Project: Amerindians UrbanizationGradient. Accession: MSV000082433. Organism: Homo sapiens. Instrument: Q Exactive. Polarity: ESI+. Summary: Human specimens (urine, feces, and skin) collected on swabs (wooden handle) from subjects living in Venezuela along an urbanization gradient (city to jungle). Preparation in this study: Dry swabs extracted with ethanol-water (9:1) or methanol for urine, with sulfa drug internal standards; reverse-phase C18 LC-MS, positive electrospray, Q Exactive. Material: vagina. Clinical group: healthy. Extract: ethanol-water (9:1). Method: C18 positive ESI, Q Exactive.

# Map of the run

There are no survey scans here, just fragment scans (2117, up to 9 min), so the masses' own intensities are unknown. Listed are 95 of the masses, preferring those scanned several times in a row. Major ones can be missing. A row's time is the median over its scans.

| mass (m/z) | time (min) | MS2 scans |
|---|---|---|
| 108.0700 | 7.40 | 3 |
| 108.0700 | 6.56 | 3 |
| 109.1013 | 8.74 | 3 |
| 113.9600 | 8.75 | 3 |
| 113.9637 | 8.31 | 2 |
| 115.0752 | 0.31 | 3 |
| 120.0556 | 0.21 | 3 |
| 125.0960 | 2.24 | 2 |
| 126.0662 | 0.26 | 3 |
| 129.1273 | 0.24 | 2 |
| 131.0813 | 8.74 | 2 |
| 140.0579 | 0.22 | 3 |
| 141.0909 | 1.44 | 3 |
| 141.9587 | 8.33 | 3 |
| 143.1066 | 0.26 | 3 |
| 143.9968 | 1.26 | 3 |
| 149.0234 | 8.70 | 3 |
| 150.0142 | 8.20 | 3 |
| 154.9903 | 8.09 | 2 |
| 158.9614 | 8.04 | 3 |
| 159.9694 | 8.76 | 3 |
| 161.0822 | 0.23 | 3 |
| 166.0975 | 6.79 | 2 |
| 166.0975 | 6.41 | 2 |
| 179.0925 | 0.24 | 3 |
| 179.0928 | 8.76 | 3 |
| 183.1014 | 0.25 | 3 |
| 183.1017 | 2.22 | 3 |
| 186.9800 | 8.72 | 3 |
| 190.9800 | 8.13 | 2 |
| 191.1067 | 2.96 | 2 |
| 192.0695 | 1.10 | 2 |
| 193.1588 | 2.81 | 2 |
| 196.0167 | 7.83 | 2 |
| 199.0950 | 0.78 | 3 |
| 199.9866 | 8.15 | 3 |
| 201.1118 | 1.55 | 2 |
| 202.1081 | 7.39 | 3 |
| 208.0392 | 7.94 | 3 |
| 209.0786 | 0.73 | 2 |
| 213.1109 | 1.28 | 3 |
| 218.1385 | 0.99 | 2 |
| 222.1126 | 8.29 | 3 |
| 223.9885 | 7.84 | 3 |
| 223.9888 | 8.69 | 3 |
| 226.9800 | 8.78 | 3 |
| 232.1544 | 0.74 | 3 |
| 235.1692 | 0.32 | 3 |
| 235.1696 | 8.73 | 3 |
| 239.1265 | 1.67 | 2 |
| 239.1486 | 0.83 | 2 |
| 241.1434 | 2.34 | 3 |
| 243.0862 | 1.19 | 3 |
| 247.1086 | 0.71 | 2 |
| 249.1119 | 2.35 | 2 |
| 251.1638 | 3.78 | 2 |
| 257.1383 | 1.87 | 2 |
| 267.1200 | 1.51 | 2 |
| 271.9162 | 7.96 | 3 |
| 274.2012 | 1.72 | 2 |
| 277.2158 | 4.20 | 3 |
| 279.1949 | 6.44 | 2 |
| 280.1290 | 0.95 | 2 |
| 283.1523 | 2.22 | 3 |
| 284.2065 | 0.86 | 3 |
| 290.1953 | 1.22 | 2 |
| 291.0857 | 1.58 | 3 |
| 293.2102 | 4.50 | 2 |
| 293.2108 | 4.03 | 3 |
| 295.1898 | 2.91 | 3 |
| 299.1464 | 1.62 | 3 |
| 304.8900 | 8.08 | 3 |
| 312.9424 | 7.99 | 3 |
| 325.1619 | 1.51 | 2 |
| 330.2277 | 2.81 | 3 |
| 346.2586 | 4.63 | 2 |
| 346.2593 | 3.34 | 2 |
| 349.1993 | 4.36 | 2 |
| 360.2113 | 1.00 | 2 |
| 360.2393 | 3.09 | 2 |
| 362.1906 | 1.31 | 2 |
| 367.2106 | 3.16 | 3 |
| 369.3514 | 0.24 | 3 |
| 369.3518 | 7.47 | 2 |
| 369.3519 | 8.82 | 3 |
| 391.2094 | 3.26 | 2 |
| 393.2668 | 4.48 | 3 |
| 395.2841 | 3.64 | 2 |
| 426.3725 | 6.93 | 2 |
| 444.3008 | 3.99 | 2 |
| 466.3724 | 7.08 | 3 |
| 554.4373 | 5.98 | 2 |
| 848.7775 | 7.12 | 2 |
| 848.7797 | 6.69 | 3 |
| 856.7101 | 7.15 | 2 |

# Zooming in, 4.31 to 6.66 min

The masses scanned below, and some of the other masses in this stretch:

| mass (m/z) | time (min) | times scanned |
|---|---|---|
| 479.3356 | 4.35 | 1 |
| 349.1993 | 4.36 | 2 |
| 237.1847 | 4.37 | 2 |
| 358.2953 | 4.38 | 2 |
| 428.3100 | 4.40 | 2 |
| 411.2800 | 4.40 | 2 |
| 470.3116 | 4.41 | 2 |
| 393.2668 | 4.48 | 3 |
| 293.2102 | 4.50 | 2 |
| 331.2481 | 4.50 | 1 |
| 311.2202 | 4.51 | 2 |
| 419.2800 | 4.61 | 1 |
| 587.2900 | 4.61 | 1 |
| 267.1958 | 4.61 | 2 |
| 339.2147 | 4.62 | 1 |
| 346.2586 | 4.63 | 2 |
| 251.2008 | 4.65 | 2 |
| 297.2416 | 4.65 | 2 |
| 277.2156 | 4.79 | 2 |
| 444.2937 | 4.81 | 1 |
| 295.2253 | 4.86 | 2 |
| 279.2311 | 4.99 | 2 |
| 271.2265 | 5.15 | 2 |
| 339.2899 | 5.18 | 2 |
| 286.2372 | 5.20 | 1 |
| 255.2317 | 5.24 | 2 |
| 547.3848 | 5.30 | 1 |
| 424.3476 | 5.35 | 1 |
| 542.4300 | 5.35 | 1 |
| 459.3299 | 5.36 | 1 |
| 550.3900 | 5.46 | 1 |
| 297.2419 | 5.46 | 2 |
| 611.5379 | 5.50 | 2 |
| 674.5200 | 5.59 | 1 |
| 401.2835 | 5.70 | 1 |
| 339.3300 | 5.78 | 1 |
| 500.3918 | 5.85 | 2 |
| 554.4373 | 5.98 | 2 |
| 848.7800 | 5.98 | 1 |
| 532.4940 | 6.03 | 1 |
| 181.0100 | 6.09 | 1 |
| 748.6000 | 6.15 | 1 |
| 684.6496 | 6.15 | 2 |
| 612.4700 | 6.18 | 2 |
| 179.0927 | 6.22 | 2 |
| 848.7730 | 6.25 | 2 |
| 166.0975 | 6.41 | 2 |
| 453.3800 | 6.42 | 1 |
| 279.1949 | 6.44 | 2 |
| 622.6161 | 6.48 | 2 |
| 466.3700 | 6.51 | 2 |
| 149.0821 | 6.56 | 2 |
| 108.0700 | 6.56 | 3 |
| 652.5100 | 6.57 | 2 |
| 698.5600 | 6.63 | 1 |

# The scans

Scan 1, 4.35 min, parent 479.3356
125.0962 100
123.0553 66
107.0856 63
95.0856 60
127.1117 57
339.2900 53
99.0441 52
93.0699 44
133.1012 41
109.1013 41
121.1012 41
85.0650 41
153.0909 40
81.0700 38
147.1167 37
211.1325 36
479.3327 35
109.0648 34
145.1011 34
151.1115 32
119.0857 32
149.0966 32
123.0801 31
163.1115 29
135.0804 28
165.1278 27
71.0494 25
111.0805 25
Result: Best ion formula, uncertain: C28H47O6+.
Peak assignments: m/z 71.0494 C4H7O+; m/z 81.0700 C6H9+; m/z 85.0650 C5H9O+; m/z 93.0699 C7H9+; m/z 95.0856 C7H11+; m/z 99.0441 C5H7O2+; m/z 107.0856 C8H11+; m/z 109.0648 C7H9O+; m/z 109.1013 C8H13+; m/z 111.0805 C7H11O+; m/z 119.0857 C9H11+; m/z 127.1117 C8H15O+; m/z 135.0804 C9H11O+; m/z 145.1011 C11H13+; m/z 147.1167 C11H15+; m/z 149.0966 C10H13O+; m/z 151.1115 C10H15O+; m/z 153.0909 C9H13O2+; m/z 163.1115 C11H15O+; m/z 165.1278 C11H17O+; m/z 211.1325 C12H19O3+; m/z 339.2900 C21H39O3+ (loss of C7H8O3); m/z 479.3327 precursor

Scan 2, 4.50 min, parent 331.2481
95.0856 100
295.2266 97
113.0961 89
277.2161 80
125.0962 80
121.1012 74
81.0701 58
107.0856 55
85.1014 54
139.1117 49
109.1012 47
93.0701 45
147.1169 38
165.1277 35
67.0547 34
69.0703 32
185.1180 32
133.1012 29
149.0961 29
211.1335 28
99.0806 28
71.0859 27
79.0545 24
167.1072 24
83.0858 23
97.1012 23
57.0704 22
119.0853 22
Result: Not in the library, but it fragments like FA 18:1;O2 offset by +15.9949 = +O. 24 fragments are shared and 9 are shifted. So [M+H]+ of C18H34O5. Treat the relationship as a lead only.
Peak assignments: m/z 57.0704 C4H9+; m/z 67.0547 C5H7+; m/z 69.0703 C5H9+; m/z 71.0859 C5H11+; m/z 79.0545 C6H7+; m/z 81.0701 C6H9+; m/z 83.0858 C6H11+; m/z 85.1014 C6H13+; m/z 93.0701 C7H9+; m/z 95.0856 C7H11+; m/z 97.1012 C7H13+; m/z 99.0806 C6H11O+; m/z 107.0856 C8H11+; m/z 109.1012 C8H13+; m/z 113.0961 C7H13O+; m/z 119.0853 C9H11+; m/z 139.1117 C9H15O+ (loss of C9H20O4); m/z 147.1169 C11H15+; m/z 149.0961 C10H13O+; m/z 165.1277 C11H17O+; m/z 167.1072 C10H15O2+; m/z 277.2161 C18H29O2+ (loss of 3 H2O); m/z 295.2266 C18H31O3+ (loss of 2 H2O)

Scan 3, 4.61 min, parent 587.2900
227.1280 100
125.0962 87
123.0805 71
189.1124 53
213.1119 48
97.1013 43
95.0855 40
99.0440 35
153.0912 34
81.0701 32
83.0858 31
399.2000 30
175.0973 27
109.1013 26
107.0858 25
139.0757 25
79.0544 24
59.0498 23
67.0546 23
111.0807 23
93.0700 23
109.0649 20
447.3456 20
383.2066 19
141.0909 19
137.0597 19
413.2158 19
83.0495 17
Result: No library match. Candidate ion formulas, none certain: C25H47O15+, score 0.70; C38H39N2O4+, score 0.08. The first would be C25H46O15 as [M+H]+. Assuming C25H47O15+: assigned ions: 227.1280 C12H19O4+, 213.1119 C11H17O4+, 189.1124 C9H17O4+, 175.0973 C8H15O4+, 153.0912 C9H13O2+, 141.0909 C8H13O2+, 139.0757 C8H11O2+, 137.0597 C8H9O2+, 111.0807 C7H11O+, 109.1013 C8H13+, 109.0649 C7H9O+, 107.0858 C8H11+, 99.0440 C5H7O2+, 97.1013 C7H13+, 95.0855 C7H11+, 93.0700 C7H9+, 83.0858 C6H11+, 83.0495 C5H7O+, 81.0701 C6H9+, 79.0544 C6H7+, 67.0546 C5H7+, 59.0498 C3H7O+.

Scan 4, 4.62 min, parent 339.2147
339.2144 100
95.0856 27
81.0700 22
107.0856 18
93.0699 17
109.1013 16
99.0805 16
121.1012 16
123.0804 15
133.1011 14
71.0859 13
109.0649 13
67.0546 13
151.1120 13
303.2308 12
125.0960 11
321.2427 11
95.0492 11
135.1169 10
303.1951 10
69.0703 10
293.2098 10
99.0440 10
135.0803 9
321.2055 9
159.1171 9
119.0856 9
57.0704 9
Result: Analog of 14-hydroxy-14-(hydroxymethyl)-5,9-dimethyltetracyclo[11.2.1.0,.0,]hexadecane-5-carboxylic acid (CC1(C(=O)O)CCCC2(C)C3CCC4CC3(CCC12)CC4(O)CO); mass difference +1.9793, +O -CH2. (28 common, 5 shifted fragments) Ion C19H31O5+, neutral C19H30O5. The scaffold is a hypothesis.
Peak assignments: m/z 57.0704 C4H9+; m/z 67.0546 C5H7+; m/z 69.0703 C5H9+; m/z 81.0700 C6H9+; m/z 93.0699 C7H9+; m/z 95.0492 C6H7O+; m/z 95.0856 C7H11+; m/z 99.0440 C5H7O2+; m/z 99.0805 C6H11O+; m/z 107.0856 C8H11+; m/z 109.0649 C7H9O+; m/z 109.1013 C8H13+; m/z 119.0856 C9H11+; m/z 135.0803 C9H11O+; m/z 135.1169 C10H15+; m/z 151.1120 C10H15O+ (loss of C9H16O4); m/z 159.1171 C12H15+ (loss of C7H16O5); m/z 339.2144 precursor

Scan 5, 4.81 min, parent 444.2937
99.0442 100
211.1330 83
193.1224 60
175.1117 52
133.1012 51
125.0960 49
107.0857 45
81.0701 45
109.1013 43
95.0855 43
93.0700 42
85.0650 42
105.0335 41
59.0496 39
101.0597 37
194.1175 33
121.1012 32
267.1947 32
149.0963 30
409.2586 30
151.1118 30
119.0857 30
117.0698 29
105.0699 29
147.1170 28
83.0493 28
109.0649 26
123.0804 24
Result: Composition C23H42NO7+; not identified further.
Peak assignments: m/z 59.0496 C3H7O+; m/z 81.0701 C6H9+; m/z 83.0493 C5H7O+; m/z 85.0650 C5H9O+; m/z 93.0700 C7H9+; m/z 95.0855 C7H11+; m/z 99.0442 C5H7O2+; m/z 101.0597 C5H9O2+; m/z 105.0335 C7H5O+; m/z 105.0699 C8H9+; m/z 107.0857 C8H11+; m/z 109.0649 C7H9O+; m/z 109.1013 C8H13+; m/z 117.0698 C9H9+; m/z 119.0857 C9H11+; m/z 147.1170 C11H15+; m/z 149.0963 C10H13O+; m/z 151.1118 C10H15O+; m/z 175.1117 C12H15O+; m/z 193.1224 C12H17O2+; m/z 194.1175 C11H16NO2+; m/z 211.1330 C12H19O3+; m/z 267.1947 C16H27O3+ (loss of C7H15NO4); m/z 409.2586 C23H37O6+ (loss of H2O + NH3)

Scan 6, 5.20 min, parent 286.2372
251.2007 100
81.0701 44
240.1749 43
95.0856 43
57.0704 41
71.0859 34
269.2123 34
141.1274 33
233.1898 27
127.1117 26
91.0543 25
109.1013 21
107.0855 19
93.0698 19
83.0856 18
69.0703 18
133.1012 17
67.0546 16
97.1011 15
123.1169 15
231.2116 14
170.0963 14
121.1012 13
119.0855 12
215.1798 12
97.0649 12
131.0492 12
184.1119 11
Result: C16H32NO3+; most likely C16H28O3 as [M+NH4]+. No structure assigned.
Peak assignments: m/z 57.0704 C4H9+; m/z 67.0546 C5H7+; m/z 69.0703 C5H9+; m/z 71.0859 C5H11+; m/z 81.0701 C6H9+; m/z 83.0856 C6H11+; m/z 91.0543 C7H7+; m/z 93.0698 C7H9+; m/z 95.0856 C7H11+ (loss of C9H21NO3); m/z 97.0649 C6H9O+ (loss of C10H23NO2); m/z 97.1011 C7H13+ (loss of C9H19NO3); m/z 107.0855 C8H11+; m/z 109.1013 C8H13+ (loss of C8H19NO3); m/z 119.0855 C9H11+; m/z 123.1169 C9H15+ (loss of C7H17NO3); m/z 127.1117 C8H15O+ (loss of C8H17NO2); m/z 141.1274 C9H17O+ (loss of C7H15NO2); m/z 215.1798 C16H23+; m/z 233.1898 C16H25O+ (loss of 2 H2O + NH3); m/z 251.2007 C16H27O2+ (loss of H2O + NH3); m/z 269.2123 C16H29O3+ (loss of NH3)

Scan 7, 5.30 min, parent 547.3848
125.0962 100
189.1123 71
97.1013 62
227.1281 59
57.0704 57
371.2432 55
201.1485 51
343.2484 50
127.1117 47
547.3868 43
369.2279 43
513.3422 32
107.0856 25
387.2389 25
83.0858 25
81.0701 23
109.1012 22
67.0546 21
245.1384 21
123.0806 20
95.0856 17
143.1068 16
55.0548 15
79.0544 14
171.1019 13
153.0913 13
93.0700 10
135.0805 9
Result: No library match. Candidate ion formulas, none certain: C29H55O9+, score 0.63; C30H59O4S2+, score 0.23; C30H51N4O5+, score 0.13. The first would be C29H54O9 as [M+H]+. Assuming C29H55O9+: peaks explained: 513.3422 C28H49O8+, 387.2389 C20H35O7+, 371.2432 C20H35O6+, 343.2484 C19H35O5+, 245.1384 C12H21O5+, 227.1281 C12H19O4+, 201.1485 C11H21O3+, 189.1123 C9H17O4+, 171.1019 C9H15O3+, 153.0913 C9H13O2+, 143.1068 C8H15O2+, 135.0805 C9H11O+, 127.1117 C8H15O+, 109.1012 C8H13+, 107.0856 C8H11+, 97.1013 C7H13+, 95.0856 C7H11+, 93.0700 C7H9+, 83.0858 C6H11+, 81.0701 C6H9+, 79.0544 C6H7+, 67.0546 C5H7+, 57.0704 C4H9+, 55.0548 C4H7+.

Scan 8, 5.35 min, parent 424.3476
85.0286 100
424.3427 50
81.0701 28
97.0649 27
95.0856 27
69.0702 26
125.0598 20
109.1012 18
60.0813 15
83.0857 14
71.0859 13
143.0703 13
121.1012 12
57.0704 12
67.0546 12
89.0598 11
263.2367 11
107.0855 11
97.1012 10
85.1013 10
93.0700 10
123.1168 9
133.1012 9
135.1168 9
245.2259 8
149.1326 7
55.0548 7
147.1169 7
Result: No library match. No confident formula. Low-mass fragments fit 149.1326 C11H17+, 147.1169 C11H15+, 135.1168 C10H15+, 123.1168 C9H15+, 109.1012 C8H13+, 107.0855 C8H11+, 97.1012 C7H13+, 95.0856 C7H11+, 93.0700 C7H9+, 89.0598 C4H9O2+, 85.1013 C6H13+, 85.0286 C4H5O2+, 83.0857 C6H11+, 81.0701 C6H9+, 71.0859 C5H11+, 69.0702 C5H9+, 67.0546 C5H7+, 60.0813 C3H10N+, 57.0704 C4H9+, 55.0548 C4H7+.

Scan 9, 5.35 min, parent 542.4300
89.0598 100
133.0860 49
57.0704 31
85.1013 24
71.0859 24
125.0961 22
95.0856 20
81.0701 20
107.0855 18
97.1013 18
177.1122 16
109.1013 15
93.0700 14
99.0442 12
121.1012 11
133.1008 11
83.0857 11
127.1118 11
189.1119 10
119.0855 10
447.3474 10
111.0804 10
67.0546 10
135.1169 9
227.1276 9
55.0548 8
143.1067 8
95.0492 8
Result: Tentatively CCCCCCCCCCCOCCOCCOCCOCCOCCOCCOCCOCCO or a related isomer (C27H56O9, [M+NH4]+).
Chance of each structure for C27H56O9 [M+NH4]+: CCCCCCCCCCCOCCOCCOCCOCCOCCOCCOCCOCCO: 0.42; something else: 0.58
Peak assignments: m/z 55.0548 C4H7+; m/z 57.0704 C4H9+; m/z 67.0546 C5H7+; m/z 71.0859 C5H11+; m/z 81.0701 C6H9+; m/z 83.0857 C6H11+; m/z 85.1013 C6H13+; m/z 89.0598 C4H9O2+; m/z 93.0700 C7H9+; m/z 95.0492 C6H7O+; m/z 95.0856 C7H11+; m/z 97.1013 C7H13+; m/z 99.0442 C5H7O2+; m/z 107.0855 C8H11+; m/z 109.1013 C8H13+; m/z 111.0804 C7H11O+; m/z 119.0855 C9H11+; m/z 127.1118 C8H15O+; m/z 135.1169 C10H15+; m/z 143.1067 C8H15O2+; m/z 177.1122 C8H17O4+; m/z 189.1119 C9H17O4+; m/z 227.1276 C12H19O4+

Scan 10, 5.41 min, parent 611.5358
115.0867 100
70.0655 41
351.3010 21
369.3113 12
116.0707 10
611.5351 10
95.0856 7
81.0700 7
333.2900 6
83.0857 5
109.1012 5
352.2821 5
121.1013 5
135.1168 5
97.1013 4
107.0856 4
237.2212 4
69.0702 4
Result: Tentatively 5-amino-2-(9-tridecanoyloxyoctadecanoylamino)pentanoic acid, CCCCCCCCCCCCC(=O)OC(CCCCCCCCC)CCCCCCCC(=O)NC(CCCN)C(=O)O or a related isomer (C36H70N2O5, [M+H]+).
Peak assignments: m/z 69.0702 C5H9+; m/z 70.0655 C4H8N+; m/z 81.0700 C6H9+; m/z 83.0857 C6H11+; m/z 95.0856 C7H11+; m/z 97.1013 C7H13+; m/z 107.0856 C8H11+; m/z 109.1012 C8H13+; m/z 115.0867 C5H11N2O+; m/z 116.0707 C5H10NO2+; m/z 135.1168 C10H15+; m/z 237.2212 C16H29O+; m/z 333.2900 C21H37N2O+; m/z 351.3010 C21H39N2O2+; m/z 369.3113 C21H41N2O3+; m/z 611.5351 precursor

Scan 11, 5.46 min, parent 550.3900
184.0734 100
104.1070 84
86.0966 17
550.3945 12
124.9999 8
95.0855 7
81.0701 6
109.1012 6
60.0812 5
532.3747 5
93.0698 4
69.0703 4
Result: Composition C28H57NO7P+; not identified further.
Peak assignments: m/z 60.0812 C3H10N+; m/z 69.0703 C5H9+; m/z 81.0701 C6H9+; m/z 86.0966 C5H12N+; m/z 93.0698 C7H9+; m/z 95.0855 C7H11+; m/z 104.1070 C5H14NO+; m/z 109.1012 C8H13+; m/z 124.9999 C2H6O4P+; m/z 184.0734 C5H15NO4P+; m/z 532.3747 C28H55NO6P+ (loss of H2O)

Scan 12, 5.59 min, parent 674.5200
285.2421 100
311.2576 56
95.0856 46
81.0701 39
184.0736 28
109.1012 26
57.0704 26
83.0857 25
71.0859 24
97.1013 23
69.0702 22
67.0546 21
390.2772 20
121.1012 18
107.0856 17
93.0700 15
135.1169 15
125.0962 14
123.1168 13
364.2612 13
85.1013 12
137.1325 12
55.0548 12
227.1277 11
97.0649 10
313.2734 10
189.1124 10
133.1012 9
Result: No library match. Candidate ion formulas, none certain: C37H72NO9+, score 0.76. Assuming C37H72NO9+: fragment formulas: 313.2734 C19H37O3+, 311.2576 C19H35O3+, 285.2421 C17H33O3+, 227.1277 C12H19O4+, 189.1124 C9H17O4+, 137.1325 C10H17+, 135.1169 C10H15+, 123.1168 C9H15+, 109.1012 C8H13+, 107.0856 C8H11+, 97.1013 C7H13+, 97.0649 C6H9O+, 95.0856 C7H11+, 93.0700 C7H9+, 85.1013 C6H13+, 83.0857 C6H11+, 81.0701 C6H9+, 71.0859 C5H11+, 69.0702 C5H9+, 67.0546 C5H7+, 57.0704 C4H9+, 55.0548 C4H7+.

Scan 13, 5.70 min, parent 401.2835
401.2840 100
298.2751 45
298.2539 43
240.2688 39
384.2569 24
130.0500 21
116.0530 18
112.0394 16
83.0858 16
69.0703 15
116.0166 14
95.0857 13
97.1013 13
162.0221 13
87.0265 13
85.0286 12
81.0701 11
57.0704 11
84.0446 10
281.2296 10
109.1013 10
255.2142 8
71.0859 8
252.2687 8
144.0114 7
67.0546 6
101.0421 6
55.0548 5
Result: C21H41N2O3S+; most likely C21H40N2O3S as [M+H]+. No structure assigned. Class: Carboxylic acids and derivatives.
Chance of each structure for C21H40N2O3S [M+H]+: CCCCCCCCCCCCCCCC1NC(C(=O)NCC(=O)O)CS1 (in silico): 0.19; something else: 0.81
Peak assignments: m/z 55.0548 C4H7+; m/z 57.0704 C4H9+; m/z 67.0546 C5H7+; m/z 69.0703 C5H9+; m/z 71.0859 C5H11+; m/z 81.0701 C6H9+; m/z 83.0858 C6H11+; m/z 84.0446 C4H6NO+; m/z 85.0286 C4H5O2+; m/z 87.0265 C4H7S+; m/z 95.0857 C7H11+; m/z 97.1013 C7H13+; m/z 101.0421 C5H9S+; m/z 109.1013 C8H13+; m/z 112.0394 C5H6NO2+; m/z 116.0166 C4H6NOS+; m/z 116.0530 C5H10NS+; m/z 130.0500 C5H8NO3+; m/z 144.0114 C5H6NO2S+; m/z 162.0221 C5H8NO3S+; m/z 240.2688 C16H34N+ (loss of C5H7NO3S); m/z 252.2687 C17H34N+ (loss of C4H7NO3S); m/z 255.2142 C16H31S+ (loss of C5H10N2O3); m/z 281.2296 C18H33S+ (loss of C3H8N2O3); m/z 298.2539 C21H32N+; m/z 298.2751 C18H36NO2+ (loss of C3H5NOS); m/z 384.2569 C21H38NO3S+ (loss of NH3); m/z 401.2840 precursor

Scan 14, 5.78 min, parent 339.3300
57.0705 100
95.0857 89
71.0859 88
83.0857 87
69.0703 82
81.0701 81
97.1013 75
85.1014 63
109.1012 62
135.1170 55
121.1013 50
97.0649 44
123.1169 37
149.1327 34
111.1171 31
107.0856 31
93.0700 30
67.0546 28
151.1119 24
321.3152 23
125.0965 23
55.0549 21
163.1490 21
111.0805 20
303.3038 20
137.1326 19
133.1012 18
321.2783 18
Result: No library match. No confident formula. Low-mass fragments fit 137.1326 C10H17+, 135.1170 C10H15+, 123.1169 C9H15+, 111.1171 C8H15+, 109.1012 C8H13+, 107.0856 C8H11+, 97.1013 C7H13+, 97.0649 C6H9O+, 95.0857 C7H11+, 93.0700 C7H9+, 85.1014 C6H13+, 83.0857 C6H11+, 81.0701 C6H9+, 71.0859 C5H11+, 69.0703 C5H9+, 67.0546 C5H7+, 57.0705 C4H9+, 55.0549 C4H7+.

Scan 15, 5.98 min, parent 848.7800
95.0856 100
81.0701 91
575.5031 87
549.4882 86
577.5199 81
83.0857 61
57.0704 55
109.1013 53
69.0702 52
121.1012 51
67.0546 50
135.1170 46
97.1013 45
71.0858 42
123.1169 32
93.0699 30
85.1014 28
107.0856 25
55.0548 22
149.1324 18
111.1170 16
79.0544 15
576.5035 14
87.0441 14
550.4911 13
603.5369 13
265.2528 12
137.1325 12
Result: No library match. No confident formula. Low-mass fragments fit 149.1324 C11H17+, 137.1325 C10H17+, 135.1170 C10H15+, 123.1169 C9H15+, 111.1170 C8H15+, 109.1013 C8H13+, 107.0856 C8H11+, 97.1013 C7H13+, 95.0856 C7H11+, 93.0699 C7H9+, 87.0441 C4H7O2+, 85.1014 C6H13+, 83.0857 C6H11+, 81.0701 C6H9+, 79.0544 C6H7+, 71.0858 C5H11+, 69.0702 C5H9+, 67.0546 C5H7+, 57.0704 C4H9+, 55.0548 C4H7+.

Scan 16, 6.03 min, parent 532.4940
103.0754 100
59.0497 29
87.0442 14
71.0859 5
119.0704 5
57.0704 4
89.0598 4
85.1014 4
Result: Level 4: C31H62O5 | [M+NH4]+.
Peak assignments: m/z 57.0704 C4H9+; m/z 59.0497 C3H7O+; m/z 71.0859 C5H11+; m/z 85.1014 C6H13+; m/z 87.0442 C4H7O2+; m/z 103.0754 C5H11O2+; m/z 119.0704 C5H11O3+

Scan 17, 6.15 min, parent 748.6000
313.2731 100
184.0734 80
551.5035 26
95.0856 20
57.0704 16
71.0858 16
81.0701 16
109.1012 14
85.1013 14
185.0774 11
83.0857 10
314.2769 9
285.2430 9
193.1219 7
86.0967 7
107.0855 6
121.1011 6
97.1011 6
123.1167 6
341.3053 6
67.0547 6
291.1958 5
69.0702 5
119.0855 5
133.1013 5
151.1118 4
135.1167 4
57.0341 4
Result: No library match. No confident formula. Low-mass fragments fit 123.1167 C9H15+, 109.1012 C8H13+, 107.0855 C8H11+, 97.1011 C7H13+, 95.0856 C7H11+, 86.0967 C5H12N+, 85.1013 C6H13+, 83.0857 C6H11+, 81.0701 C6H9+, 71.0858 C5H11+, 67.0547 C5H7+, 57.0704 C4H9+.

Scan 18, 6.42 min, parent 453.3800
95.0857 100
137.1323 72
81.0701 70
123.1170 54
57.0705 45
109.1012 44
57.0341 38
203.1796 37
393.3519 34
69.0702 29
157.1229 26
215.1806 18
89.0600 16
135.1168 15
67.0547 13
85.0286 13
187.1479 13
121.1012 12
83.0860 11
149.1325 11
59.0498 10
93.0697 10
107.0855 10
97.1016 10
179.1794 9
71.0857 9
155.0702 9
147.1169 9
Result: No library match. Candidate ion formulas, none certain: C25H49N4O3+, score 0.39. Low-mass fragments fit 157.1229 C9H17O2+, 149.1325 C11H17+, 147.1169 C11H15+, 137.1323 C10H17+, 135.1168 C10H15+, 123.1170 C9H15+, 109.1012 C8H13+, 107.0855 C8H11+, 97.1016 C7H13+, 95.0857 C7H11+, 93.0697 C7H9+, 89.0600 C4H9O2+, 85.0286 C4H5O2+, 83.0860 C6H11+, 81.0701 C6H9+, 71.0857 C5H11+, 69.0702 C5H9+, 67.0547 C5H7+, 59.0498 C3H7O+, 57.0705 C4H9+, 57.0341 C3H5O+.

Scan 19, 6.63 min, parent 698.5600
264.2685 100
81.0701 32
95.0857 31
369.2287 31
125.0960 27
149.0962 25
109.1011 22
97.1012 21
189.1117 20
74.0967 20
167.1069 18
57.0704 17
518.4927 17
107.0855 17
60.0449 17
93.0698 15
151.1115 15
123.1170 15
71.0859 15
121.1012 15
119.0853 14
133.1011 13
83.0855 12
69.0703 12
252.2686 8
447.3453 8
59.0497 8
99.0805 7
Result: hexosylceramide; HexCer 18:1;O2/16:1; C40H75NO8; [M+H]+. Double-bond positions are not determined.
Peak assignments: m/z 57.0704 C4H9+; m/z 59.0497 C3H7O+; m/z 60.0449 C2H6NO+; m/z 69.0703 C5H9+; m/z 71.0859 C5H11+; m/z 74.0967 C4H12N+; m/z 81.0701 C6H9+; m/z 83.0855 C6H11+; m/z 93.0698 C7H9+; m/z 95.0857 C7H11+; m/z 97.1012 C7H13+; m/z 99.0805 C6H11O+; m/z 107.0855 C8H11+; m/z 109.1011 C8H13+; m/z 119.0853 C9H11+; m/z 123.1170 C9H15+; m/z 149.0962 C10H13O+; m/z 151.1115 C10H15O+; m/z 167.1069 C10H15O2+; m/z 189.1117 C9H17O4+; m/z 252.2686 C17H34N+; m/z 264.2685 C18H34N+; m/z 369.2287 C20H33O6+; m/z 518.4927 C34H64NO2+ (loss of C6H12O6)

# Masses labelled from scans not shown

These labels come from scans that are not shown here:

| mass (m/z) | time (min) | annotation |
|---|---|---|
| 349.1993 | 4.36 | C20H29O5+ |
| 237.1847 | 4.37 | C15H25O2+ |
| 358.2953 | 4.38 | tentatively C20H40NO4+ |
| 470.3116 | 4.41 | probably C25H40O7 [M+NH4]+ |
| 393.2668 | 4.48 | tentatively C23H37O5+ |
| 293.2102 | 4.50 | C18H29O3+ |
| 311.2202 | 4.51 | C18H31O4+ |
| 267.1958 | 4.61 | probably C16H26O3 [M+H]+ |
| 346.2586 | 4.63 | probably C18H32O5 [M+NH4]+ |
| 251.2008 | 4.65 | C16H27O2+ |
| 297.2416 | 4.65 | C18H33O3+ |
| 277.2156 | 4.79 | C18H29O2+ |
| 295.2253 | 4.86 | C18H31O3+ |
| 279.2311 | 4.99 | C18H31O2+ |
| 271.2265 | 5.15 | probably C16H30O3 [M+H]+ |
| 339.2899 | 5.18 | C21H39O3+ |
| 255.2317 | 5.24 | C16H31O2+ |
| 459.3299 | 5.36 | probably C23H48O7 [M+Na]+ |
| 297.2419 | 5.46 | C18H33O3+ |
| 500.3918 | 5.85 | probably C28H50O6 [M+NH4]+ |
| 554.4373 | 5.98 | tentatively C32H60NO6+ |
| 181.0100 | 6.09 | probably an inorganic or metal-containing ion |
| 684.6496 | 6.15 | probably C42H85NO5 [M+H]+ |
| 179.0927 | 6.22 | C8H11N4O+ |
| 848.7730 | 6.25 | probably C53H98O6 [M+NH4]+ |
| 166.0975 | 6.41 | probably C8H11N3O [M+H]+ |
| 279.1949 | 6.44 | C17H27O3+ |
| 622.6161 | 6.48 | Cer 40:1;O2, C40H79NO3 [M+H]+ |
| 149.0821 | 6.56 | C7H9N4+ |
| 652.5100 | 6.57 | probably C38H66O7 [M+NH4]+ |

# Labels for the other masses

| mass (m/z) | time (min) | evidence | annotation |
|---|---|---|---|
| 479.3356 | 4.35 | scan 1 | tentatively C28H47O6+ |
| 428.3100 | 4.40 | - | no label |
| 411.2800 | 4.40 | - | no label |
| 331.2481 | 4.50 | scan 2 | probably C18H34O5 [M+H]+ |
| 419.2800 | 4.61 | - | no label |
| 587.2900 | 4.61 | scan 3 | no label |
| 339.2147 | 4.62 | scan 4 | C19H31O5+ |
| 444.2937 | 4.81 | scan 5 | C23H42NO7+ |
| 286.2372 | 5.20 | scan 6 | probably C16H28O3 [M+NH4]+ |
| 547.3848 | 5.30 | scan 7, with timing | probably [M+Na]+ of the molecule that gives 542.4300 (tentatively CCCCCCCCCCCOCCOCCOCCOCCOCCOCCOCCOCCO or an isomer), usually a lab contaminant |
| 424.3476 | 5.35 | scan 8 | no label |
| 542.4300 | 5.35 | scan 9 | tentatively CCCCCCCCCCCOCCOCCOCCOCCOCCOCCOCCOCCO or an isomer, C27H56O9 [M+NH4]+, usually a lab contaminant |
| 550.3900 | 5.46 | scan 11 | C28H57NO7P+ |
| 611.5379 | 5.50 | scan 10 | tentatively 5-amino-2-(9-tridecanoyloxyoctadecanoylamino)pentanoic acid or an isomer, C36H70N2O5 [M+H]+ |
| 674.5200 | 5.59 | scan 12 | no label |
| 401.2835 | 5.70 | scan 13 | probably C21H40N2O3S [M+H]+ |
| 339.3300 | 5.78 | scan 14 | no label |
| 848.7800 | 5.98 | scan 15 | no label |
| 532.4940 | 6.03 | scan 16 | probably C31H62O5 [M+NH4]+ |
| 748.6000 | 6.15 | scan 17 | no label |
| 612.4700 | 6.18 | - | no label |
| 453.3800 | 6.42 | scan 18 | no label |
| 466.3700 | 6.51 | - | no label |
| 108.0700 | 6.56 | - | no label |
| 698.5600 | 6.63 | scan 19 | HexCer 18:1;O2/16:1, C40H75NO8 [M+H]+ |

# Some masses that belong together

- At 5.35 min, 2 masses probably come from one molecule, tentatively CCCCCCCCCCCOCCOCCOCCOCCOCCOCCOCCOCCO or an isomer (C27H56O9), usually a lab contaminant: 542.4300 [M+NH4]+ and 547.3848 [M+Na]+.